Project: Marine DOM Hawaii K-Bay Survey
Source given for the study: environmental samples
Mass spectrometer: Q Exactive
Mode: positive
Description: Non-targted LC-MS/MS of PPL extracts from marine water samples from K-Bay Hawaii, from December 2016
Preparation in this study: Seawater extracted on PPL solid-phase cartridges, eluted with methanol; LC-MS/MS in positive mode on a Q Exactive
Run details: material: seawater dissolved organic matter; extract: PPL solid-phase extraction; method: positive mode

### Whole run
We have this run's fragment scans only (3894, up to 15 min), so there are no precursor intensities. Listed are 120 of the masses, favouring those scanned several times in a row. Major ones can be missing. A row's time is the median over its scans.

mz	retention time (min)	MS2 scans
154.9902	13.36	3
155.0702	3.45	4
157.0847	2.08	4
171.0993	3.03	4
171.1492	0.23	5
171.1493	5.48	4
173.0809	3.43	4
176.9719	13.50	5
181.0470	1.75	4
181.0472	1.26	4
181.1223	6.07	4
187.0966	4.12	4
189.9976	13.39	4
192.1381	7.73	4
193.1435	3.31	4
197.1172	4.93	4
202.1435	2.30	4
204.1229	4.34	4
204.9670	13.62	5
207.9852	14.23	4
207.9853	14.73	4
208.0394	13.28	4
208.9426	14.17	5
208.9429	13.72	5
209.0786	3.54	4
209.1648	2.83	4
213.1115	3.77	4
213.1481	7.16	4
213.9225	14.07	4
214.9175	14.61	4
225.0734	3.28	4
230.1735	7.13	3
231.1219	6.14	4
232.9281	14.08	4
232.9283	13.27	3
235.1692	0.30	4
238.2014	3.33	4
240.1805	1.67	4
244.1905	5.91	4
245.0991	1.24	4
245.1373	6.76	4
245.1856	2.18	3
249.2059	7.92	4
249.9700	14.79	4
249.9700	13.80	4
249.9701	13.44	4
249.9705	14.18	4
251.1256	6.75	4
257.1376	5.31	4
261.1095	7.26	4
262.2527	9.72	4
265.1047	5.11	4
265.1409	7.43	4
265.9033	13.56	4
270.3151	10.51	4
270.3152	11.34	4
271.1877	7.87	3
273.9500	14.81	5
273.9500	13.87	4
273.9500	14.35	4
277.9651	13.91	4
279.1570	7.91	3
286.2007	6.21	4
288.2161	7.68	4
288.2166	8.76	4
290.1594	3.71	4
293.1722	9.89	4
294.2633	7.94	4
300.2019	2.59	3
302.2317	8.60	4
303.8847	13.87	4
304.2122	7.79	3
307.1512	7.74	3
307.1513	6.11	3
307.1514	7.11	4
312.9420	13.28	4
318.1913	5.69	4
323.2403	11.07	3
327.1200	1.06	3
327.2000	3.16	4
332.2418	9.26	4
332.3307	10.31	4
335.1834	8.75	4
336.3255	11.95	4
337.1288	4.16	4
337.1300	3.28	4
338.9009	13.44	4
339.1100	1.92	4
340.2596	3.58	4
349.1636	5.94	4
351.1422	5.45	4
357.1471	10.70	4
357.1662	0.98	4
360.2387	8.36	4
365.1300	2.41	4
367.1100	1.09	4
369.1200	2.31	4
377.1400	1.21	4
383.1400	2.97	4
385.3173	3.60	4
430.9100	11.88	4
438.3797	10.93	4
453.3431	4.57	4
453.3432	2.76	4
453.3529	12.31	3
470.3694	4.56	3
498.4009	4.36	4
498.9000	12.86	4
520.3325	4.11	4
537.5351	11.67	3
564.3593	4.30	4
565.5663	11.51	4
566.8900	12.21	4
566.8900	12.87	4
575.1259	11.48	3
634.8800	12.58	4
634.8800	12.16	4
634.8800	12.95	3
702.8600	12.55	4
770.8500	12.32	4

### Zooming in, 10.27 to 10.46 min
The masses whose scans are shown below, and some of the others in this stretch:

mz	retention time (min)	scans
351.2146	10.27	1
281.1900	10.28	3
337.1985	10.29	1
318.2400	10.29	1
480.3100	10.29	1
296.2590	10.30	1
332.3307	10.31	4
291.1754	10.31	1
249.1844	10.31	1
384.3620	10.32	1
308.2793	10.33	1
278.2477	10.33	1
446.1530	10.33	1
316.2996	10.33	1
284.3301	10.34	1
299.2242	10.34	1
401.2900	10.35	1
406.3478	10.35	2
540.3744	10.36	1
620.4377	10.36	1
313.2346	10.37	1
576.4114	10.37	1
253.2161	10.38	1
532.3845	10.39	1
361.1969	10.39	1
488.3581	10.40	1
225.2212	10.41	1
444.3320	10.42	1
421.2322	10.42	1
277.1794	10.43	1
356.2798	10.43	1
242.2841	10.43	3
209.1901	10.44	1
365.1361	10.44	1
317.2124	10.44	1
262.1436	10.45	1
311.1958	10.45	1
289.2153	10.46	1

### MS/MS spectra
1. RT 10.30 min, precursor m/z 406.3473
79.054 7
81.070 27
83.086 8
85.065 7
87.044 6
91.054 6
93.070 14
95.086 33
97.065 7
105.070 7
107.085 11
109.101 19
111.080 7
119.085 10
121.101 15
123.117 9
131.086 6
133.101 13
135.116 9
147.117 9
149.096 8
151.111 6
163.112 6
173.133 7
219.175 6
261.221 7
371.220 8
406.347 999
Low-mass fragments fit 173.133 C13H17+, 147.117 C11H15+, 135.116 C10H15+, 133.101 C10H13+, 131.086 C10H11+, 123.117 C9H15+, 121.101 C9H13+, 119.085 C9H11+, 109.101 C8H13+, 107.085 C8H11+, 105.070 C8H9+, 95.086 C7H11+, 93.070 C7H9+, 91.054 C7H7+, 87.044 C4H7O2+, 83.086 C6H11+, 81.070 C6H9+, 79.054 C6H7+. Formula candidates: C29H44N+, score 0.44.

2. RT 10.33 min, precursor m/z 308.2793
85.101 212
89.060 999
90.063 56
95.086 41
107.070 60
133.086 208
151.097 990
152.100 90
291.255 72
Tentatively 2-[2-(2-decoxyethoxy)ethoxy]ethanol, CCCCCCCCCCOCCOCCOCCO or a related isomer (C16H34O4, [M+NH4]+). Estimated probability 0.54.
Peaks:
- 151.097 C6H15O4+
- 107.070 C4H11O3+
- 95.086 C7H11+
- 85.101 C6H13+

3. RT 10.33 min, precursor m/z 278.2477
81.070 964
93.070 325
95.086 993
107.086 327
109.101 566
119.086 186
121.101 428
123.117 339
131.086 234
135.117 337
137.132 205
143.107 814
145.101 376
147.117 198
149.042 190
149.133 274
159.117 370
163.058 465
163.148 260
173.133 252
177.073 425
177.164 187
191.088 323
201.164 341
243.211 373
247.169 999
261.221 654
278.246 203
The ion is C18H32NO+. This scan alone may not settle the call. Estimated probability 0.94.
Peaks:
- 278.246 precursor
- 261.221 C18H29O+ loss of NH3
- 243.211 C18H27+ loss of H2O + NH3
- 201.164 C15H21+
- 177.164 C13H21+
- 163.148 C12H19+
- 149.133 C11H17+
- 147.117 C11H15+
- 145.101 C11H13+
- 137.132 C10H17+
- 135.117 C10H15+
- 131.086 C10H11+
- 123.117 C9H15+
- 121.101 C9H13+
- 119.086 C9H11+
- 109.101 C8H13+
- 107.086 C8H11+
- 95.086 C7H11+
- 93.070 C7H9+
- 81.070 C6H9+

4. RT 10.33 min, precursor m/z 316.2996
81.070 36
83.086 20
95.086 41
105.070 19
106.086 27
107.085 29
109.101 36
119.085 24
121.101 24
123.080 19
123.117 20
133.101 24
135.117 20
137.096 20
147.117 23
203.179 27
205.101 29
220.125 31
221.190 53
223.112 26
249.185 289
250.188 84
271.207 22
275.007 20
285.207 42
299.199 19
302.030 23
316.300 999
Tentative composition C22H38N+. Possibly formed in the source.

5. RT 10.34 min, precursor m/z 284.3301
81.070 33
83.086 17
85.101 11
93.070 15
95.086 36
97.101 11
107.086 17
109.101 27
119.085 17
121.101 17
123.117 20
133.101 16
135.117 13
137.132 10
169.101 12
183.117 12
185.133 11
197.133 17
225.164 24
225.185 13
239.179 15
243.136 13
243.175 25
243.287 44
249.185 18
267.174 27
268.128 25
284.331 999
Tentative composition C19H42N+.

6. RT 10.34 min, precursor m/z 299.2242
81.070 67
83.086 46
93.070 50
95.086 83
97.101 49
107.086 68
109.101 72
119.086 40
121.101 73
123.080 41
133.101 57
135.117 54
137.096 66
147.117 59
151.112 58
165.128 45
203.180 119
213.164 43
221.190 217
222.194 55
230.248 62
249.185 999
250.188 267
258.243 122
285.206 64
A weak lead: FA 16:2;O2 methyl ester, C17H30O4, [M+H]+. Estimated probability 0.54.
Peaks:
- 285.206 C16H29O4+ loss of CH2
- 249.185 C16H25O2+
- 221.190 C15H25O+ loss of C2H6O3
- 213.164 C16H21+
- 203.180 C15H23+
- 165.128 C11H17O+
- 151.112 C10H15O+
- 147.117 C11H15+
- 137.096 C9H13O+
- 135.117 C10H15+
- 133.101 C10H13+
- 123.080 C8H11O+
- 121.101 C9H13+
- 119.086 C9H11+
- 109.101 C8H13+
- 107.086 C8H11+
- 97.101 C7H13+
- 95.086 C7H11+
- 93.070 C7H9+
- 83.086 C6H11+
- 81.070 C6H9+

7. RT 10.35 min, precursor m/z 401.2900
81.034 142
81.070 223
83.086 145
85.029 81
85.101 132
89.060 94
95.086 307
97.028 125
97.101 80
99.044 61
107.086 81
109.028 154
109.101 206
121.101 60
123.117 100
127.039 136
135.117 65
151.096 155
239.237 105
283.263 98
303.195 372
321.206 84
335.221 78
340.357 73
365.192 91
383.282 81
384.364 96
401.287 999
Tentative composition C22H41O6+. Estimated probability 0.81.
Peaks:
- 401.287 precursor
- 335.221 C20H31O4+
- 321.206 C19H29O4+
- 303.195 C19H27O3+
- 283.263 C18H35O2+
- 239.237 C16H31O+
- 151.096 C6H15O4+
- 135.117 C10H15+
- 127.039 C6H7O3+
- 123.117 C9H15+
- 121.101 C9H13+
- 109.101 C8H13+
- 109.028 C6H5O2+
- 107.086 C8H11+
- 99.044 C5H7O2+
- 97.101 C7H13+
- 97.028 C5H5O2+
- 95.086 C7H11+
- 85.101 C6H13+
- 85.029 C4H5O2+
- 83.086 C6H11+
- 81.070 C6H9+
- 81.034 C5H5O+

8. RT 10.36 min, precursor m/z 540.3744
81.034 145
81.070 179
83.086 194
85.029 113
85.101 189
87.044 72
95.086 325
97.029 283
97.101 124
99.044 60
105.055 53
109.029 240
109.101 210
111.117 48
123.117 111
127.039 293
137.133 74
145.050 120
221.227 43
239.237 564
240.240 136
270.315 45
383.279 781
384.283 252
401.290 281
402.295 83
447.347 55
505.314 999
C26H54NO10+; most likely C26H50O10 as [M+NH4]+. No structure assigned. Estimated probability 0.95.
Peaks:
- 270.315 C18H40N+
- 239.237 C16H31O+
- 221.227 C16H29+
- 145.050 C6H9O4+
- 137.133 C10H17+
- 127.039 C6H7O3+
- 123.117 C9H15+
- 111.117 C8H15+
- 109.101 C8H13+
- 109.029 C6H5O2+
- 105.055 C4H9O3+
- 99.044 C5H7O2+
- 97.101 C7H13+
- 97.029 C5H5O2+
- 95.086 C7H11+
- 87.044 C4H7O2+
- 85.101 C6H13+
- 85.029 C4H5O2+
- 83.086 C6H11+
- 81.070 C6H9+
- 81.034 C5H5O+

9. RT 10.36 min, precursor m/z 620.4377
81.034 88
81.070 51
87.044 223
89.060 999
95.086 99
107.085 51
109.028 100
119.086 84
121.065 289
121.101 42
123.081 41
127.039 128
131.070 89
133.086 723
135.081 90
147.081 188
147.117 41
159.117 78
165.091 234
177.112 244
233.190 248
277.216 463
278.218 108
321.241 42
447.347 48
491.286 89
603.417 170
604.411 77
Tentatively Igepal CA, CC(C)(C)CC(C)(C)c1ccc(OCCOCCOCCOCCOCCOCCOCCOCCOCCO)cc1 (C32H58O10, [M+NH4]+). Estimated probability 0.54.
Candidates for C32H58O10 [M+NH4]+, with the chance of each:
- Igepal CA, CC(C)(C)CC(C)(C)c1ccc(OCCOCCOCCOCCOCCOCCOCCOCCOCCO)cc1 (0.54)
- CCCCCCCCc1ccc(OCCOCCOCCOCCOCCOCCOCCOCCOCCO)cc1 (0.13)
- not listed (0.33)
Peaks:
- 491.286 C24H43O10+
- 277.216 C18H29O2+
- 233.190 C16H25O+
- 177.112 C8H17O4+
- 165.091 C10H13O2+
- 159.117 C12H15+
- 147.117 C11H15+
- 147.081 C10H11O+
- 135.081 C9H11O+
- 133.086 C6H13O3+
- 131.070 C6H11O3+
- 127.039 C6H7O3+
- 123.081 C8H11O+
- 121.101 C9H13+
- 121.065 C8H9O+
- 119.086 C9H11+
- 109.028 C6H5O2+
- 107.085 C8H11+
- 95.086 C7H11+
- 89.060 C4H9O2+
- 87.044 C4H7O2+
- 81.070 C6H9+
- 81.034 C5H5O+

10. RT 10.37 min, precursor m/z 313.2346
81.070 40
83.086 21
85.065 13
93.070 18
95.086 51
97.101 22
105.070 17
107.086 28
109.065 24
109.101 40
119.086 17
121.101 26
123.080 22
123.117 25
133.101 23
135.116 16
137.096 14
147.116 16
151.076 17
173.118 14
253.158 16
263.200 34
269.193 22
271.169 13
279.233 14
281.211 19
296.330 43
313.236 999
Appears at about the same time as scan 2, and together they fit one molecule, C16H34O4, as [M+NH4]+ there and [M+Na]+ here. The ion is then C16H34NaO4+.
Peaks:
- 313.236 precursor
- 173.118 C9H17O3+
- 147.116 C11H15+
- 137.096 C9H13O+
- 135.116 C10H15+
- 133.101 C10H13+
- 123.117 C9H15+
- 123.080 C8H11O+
- 121.101 C9H13+
- 119.086 C9H11+
- 109.101 C8H13+
- 109.065 C7H9O+
- 107.086 C8H11+
- 105.070 C8H9+
- 97.101 C7H13+
- 95.086 C7H11+
- 93.070 C7H9+
- 85.065 C5H9O+
- 83.086 C6H11+
- 81.070 C6H9+

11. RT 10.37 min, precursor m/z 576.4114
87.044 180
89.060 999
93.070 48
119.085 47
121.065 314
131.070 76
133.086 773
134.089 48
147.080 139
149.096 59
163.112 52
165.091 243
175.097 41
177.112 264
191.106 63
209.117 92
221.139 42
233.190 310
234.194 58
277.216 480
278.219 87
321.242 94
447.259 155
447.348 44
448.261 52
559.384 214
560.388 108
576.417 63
Tentatively Anapoe-X-114, CC(C)(C)CC(C)(C)c1ccc(OCCOCCOCCOCCOCCOCCOCCOCCO)cc1 (C30H54O9, [M+NH4]+). Estimated probability 0.52.
Candidates for C30H54O9 [M+NH4]+, with the chance of each:
- Anapoe-X-114, CC(C)(C)CC(C)(C)c1ccc(OCCOCCOCCOCCOCCOCCOCCOCCO)cc1 (0.52)
- CCCCCCCCc1ccc(OCCOCCOCCOCCOCCOCCOCCOCCO)cc1 (0.11)
- not listed (0.37)
Peaks:
- 576.417 precursor
- 559.384 C30H55O9+ loss of NH3
- 447.348 C28H47O4+
- 447.259 C22H39O9+
- 277.216 C18H29O2+
- 233.190 C16H25O+
- 221.139 C10H21O5+
- 209.117 C12H17O3+
- 191.106 C12H15O2+
- 177.112 C8H17O4+
- 175.097 C8H15O4+
- 165.091 C10H13O2+
- 163.112 C11H15O+
- 149.096 C10H13O+
- 147.080 C10H11O+
- 133.086 C6H13O3+
- 131.070 C6H11O3+
- 121.065 C8H9O+
- 119.085 C9H11+
- 93.070 C7H9+
- 89.060 C4H9O2+
- 87.044 C4H7O2+

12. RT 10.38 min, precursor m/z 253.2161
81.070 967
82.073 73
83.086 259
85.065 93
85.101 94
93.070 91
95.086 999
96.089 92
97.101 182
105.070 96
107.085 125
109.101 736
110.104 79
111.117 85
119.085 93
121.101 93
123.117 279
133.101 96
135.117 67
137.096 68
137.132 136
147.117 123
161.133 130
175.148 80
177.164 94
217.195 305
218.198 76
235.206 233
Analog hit: FA 20:2 | [M+H]+ | delta -56.0626 | -C4H8. Ion C16H29O2+, neutral C16H28O2. Probably C4H8 fewer (shorter chain); the site is not known. The formula is firmer than the structure.
Peaks:
- 235.206 C16H27O+ loss of H2O
- 217.195 C16H25+ loss of 2 H2O
- 177.164 C13H21+ loss of C3H8O2
- 175.148 C13H19+
- 137.132 C10H17+
- 137.096 C9H13O+
- 135.117 C10H15+
- 133.101 C10H13+
- 123.117 C9H15+
- 121.101 C9H13+
- 119.085 C9H11+
- 111.117 C8H15+
- 109.101 C8H13+
- 107.085 C8H11+
- 105.070 C8H9+
- 97.101 C7H13+
- 95.086 C7H11+
- 93.070 C7H9+
- 85.101 C6H13+
- 85.065 C5H9O+
- 83.086 C6H11+
- 81.070 C6H9+

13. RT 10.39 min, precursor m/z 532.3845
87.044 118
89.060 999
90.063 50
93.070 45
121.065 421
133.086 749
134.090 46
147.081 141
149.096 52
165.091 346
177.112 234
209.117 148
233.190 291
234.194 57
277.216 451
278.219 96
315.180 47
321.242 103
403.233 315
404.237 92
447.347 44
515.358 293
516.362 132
[M+NH4]+ of C28H50O8, probably CC(C)(C)CC(C)(C)c1ccc(OCCOCCOCCOCCOCCOCCOCCO)cc1. Estimated probability 0.75.
Candidates for C28H50O8 [M+NH4]+, with the chance of each:
- CC(C)(C)CC(C)(C)c1ccc(OCCOCCOCCOCCOCCOCCOCCO)cc1 (0.75)
- not listed (0.25)
Peaks:
- 515.358 C28H51O8+ loss of NH3
- 403.233 C20H35O8+ (*c1ccc(OCCOCCOCCOCCOCCOCCOCCO)cc1)
- 315.180 C16H27O6+
- 277.216 C18H29O2+ (*CCOCCOc1ccc(C(C)(C)CC(C)(C)C)cc1)
- 233.190 C16H25O+ (*CCOc1ccc(C(C)(C)CC(C)(C)C)cc1)
- 209.117 C12H17O3+
- 165.091 C10H13O2+
- 149.096 C10H13O+
- 147.081 C10H11O+
- 121.065 C8H9O+
- 93.070 C7H9+
- 87.044 C4H7O2+

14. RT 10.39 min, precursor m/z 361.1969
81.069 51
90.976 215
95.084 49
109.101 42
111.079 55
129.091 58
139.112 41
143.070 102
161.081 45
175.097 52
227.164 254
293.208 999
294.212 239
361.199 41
Low-mass fragments fit 81.069 C6H9+. Formula candidates: C16H29N2O7+, score 0.09.

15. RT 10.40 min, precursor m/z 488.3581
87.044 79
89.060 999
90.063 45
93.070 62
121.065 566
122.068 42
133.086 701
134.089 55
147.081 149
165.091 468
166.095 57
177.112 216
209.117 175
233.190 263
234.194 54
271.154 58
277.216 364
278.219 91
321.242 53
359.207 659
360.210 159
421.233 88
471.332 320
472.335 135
[M+NH4]+ of C26H46O7, probably CC(C)(C)CC(C)(C)c1ccc(OCCOCCOCCOCCOCCOCCO)cc1. Estimated probability 0.77. Class: Benzene and substituted derivatives.
Candidates for C26H46O7 [M+NH4]+, with the chance of each:
- CC(C)(C)CC(C)(C)c1ccc(OCCOCCOCCOCCOCCOCCO)cc1 (0.77)
- not listed (0.23)
Peaks:
- 471.332 C26H47O7+ loss of NH3
- 359.207 C18H31O7+ (*c1ccc(OCCOCCOCCOCCOCCOCCO)cc1)
- 271.154 C14H23O5+
- 233.190 C16H25O+ (*CCOc1ccc(C(C)(C)CC(C)(C)C)cc1)
- 209.117 C12H17O3+
- 165.091 C10H13O2+
- 147.081 C10H11O+
- 121.065 C8H9O+
- 93.070 C7H9+
- 87.044 C4H7O2+

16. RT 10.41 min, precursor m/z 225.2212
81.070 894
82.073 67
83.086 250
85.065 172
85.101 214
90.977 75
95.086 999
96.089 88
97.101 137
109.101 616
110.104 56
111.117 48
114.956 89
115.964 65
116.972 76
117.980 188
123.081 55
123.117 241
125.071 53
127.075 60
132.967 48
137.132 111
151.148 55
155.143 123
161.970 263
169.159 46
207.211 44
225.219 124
The ion is C15H29O+. Estimated probability 1.00.
Peaks:
- 225.219 precursor
- 207.211 C15H27+ loss of H2O
- 169.159 C11H21O+ loss of C4H8
- 155.143 C10H19O+ loss of C5H10
- 151.148 C11H19+ loss of C4H10O
- 137.132 C10H17+ loss of C5H12O
- 123.117 C9H15+
- 111.117 C8H15+
- 109.101 C8H13+
- 97.101 C7H13+
- 95.086 C7H11+
- 85.101 C6H13+
- 85.065 C5H9O+
- 83.086 C6H11+
- 81.070 C6H9+

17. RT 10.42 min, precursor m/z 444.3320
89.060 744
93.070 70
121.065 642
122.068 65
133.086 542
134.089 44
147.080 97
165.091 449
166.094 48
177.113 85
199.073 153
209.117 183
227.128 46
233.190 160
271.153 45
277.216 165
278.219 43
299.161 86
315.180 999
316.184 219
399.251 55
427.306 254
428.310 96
[M+NH4]+ of C24H42O6, probably CC(C)(C)CC(C)(C)c1ccc(OCCOCCOCCOCCOCCO)cc1. Estimated probability 0.75.
Candidates for C24H42O6 [M+NH4]+, with the chance of each:
- CC(C)(C)CC(C)(C)c1ccc(OCCOCCOCCOCCOCCO)cc1 (0.75)
- not listed (0.25)
Peaks:
- 427.306 C24H43O6+ loss of NH3
- 315.180 C16H27O6+ (*c1ccc(OCCOCCOCCOCCOCCO)cc1)
- 271.153 C14H23O5+
- 233.190 C16H25O+ (*CCOc1ccc(C(C)(C)CC(C)(C)C)cc1)
- 227.128 C12H19O4+
- 209.117 C12H17O3+
- 165.091 C10H13O2+
- 147.080 C10H11O+
- 121.065 C8H9O+
- 93.070 C7H9+

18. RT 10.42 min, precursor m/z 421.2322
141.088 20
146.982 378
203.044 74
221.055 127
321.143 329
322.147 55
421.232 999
C18H39NaO7P+; most likely C18H39O7P as [M+Na]+. No structure assigned. Estimated probability 1.00. Class: Organic phosphoric acids and derivatives.
Candidates for C18H39O7P [M+Na]+, with the chance of each:
- Tri(butoxyethyl)phosphate, CCCCOCCOP(=O)(OCCOCCCC)OCCOCCCC (0.17)
- not listed (0.83)
Peaks:
- 421.232 precursor
- 321.143 C12H27NaO6P+
- 221.055 C6H15NaO5P+
- 203.044 C6H13NaO4P+
- 146.982 C2H5NaO4P+
- 141.088 C6H14NaO2+

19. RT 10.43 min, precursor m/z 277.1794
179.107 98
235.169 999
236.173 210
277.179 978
C17H25O3+; most likely C17H24O3 as [M+H]+. No structure assigned. Estimated probability 0.73.
Candidates for C17H24O3 [M+H]+, with the chance of each:
- (3,6-ditert-butyl-2-formylphenyl) acetate, CC(=O)Oc1c(C(C)(C)C)ccc(C(C)(C)C)c1C=O (0.09)
- (2,6-ditert-butyl-4-formylphenyl) acetate, CC(=O)Oc1c(C(C)(C)C)cc(C=O)cc1C(C)(C)C (0.04)
- CC(=O)OC=C1C=C(C(C)(C)C)C(=O)C(C(C)(C)C)=C1 (0.03)
- not listed (0.84)
Peaks:
- 277.179 precursor
- 235.169 C15H23O2+ loss of C2H2O
- 179.107 C11H15O2+ loss of C6H10O

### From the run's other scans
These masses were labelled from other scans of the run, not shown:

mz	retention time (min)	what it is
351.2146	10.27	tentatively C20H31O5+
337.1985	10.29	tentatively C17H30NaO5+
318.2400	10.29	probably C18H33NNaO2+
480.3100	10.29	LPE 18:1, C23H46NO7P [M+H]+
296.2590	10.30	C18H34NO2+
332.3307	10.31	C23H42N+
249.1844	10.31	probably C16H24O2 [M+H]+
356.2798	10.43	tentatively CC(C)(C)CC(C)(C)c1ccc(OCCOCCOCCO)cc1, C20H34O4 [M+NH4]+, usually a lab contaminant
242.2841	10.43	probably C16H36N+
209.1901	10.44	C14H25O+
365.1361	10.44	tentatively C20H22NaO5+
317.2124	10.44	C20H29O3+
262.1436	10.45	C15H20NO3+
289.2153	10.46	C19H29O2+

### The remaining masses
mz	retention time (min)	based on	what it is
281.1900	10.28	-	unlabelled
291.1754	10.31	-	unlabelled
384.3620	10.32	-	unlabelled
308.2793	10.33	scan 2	tentatively 2-[2-(2-decoxyethoxy)ethoxy]ethanol or an isomer, C16H34O4 [M+NH4]+, usually a lab contaminant
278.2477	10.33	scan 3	probably C18H32NO+
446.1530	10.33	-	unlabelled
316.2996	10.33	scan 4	tentatively C22H38N+
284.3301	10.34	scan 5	tentatively C19H42N+
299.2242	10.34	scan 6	tentatively FA 16:2;O2 methyl ester, C17H30O4 [M+H]+
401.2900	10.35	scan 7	tentatively C22H41O6+
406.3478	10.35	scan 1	unlabelled
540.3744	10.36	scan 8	probably C26H50O10 [M+NH4]+
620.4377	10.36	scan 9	tentatively Igepal CA, C32H58O10 [M+NH4]+, usually a lab contaminant
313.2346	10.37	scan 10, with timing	probably [M+Na]+ of the molecule that gives 308.2793 (tentatively 2-[2-(2-decoxyethoxy)ethoxy]ethanol or an isomer), usually a lab contaminant
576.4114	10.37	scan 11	tentatively Anapoe-X-114, C30H54O9 [M+NH4]+, usually a lab contaminant
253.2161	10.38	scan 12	probably C16H28O2 [M+H]+
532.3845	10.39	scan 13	likely CC(C)(C)CC(C)(C)c1ccc(OCCOCCOCCOCCOCCOCCOCCO)cc1, C28H50O8 [M+NH4]+, usually a lab contaminant
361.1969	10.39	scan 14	unlabelled
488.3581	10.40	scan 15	likely CC(C)(C)CC(C)(C)c1ccc(OCCOCCOCCOCCOCCOCCO)cc1, C26H46O7 [M+NH4]+, usually a lab contaminant
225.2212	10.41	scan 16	C15H29O+
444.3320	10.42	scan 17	likely CC(C)(C)CC(C)(C)c1ccc(OCCOCCOCCOCCOCCO)cc1, C24H42O6 [M+NH4]+, usually a lab contaminant
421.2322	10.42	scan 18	probably C18H39O7P [M+Na]+
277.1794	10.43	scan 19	probably C17H24O3 [M+H]+
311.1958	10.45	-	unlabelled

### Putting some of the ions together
- At 10.33 min, 2 masses probably come from one molecule, tentatively 2-[2-(2-decoxyethoxy)ethoxy]ethanol or an isomer (C16H34O4), usually a lab contaminant: 308.2793 [M+NH4]+ and 313.2346 [M+Na]+.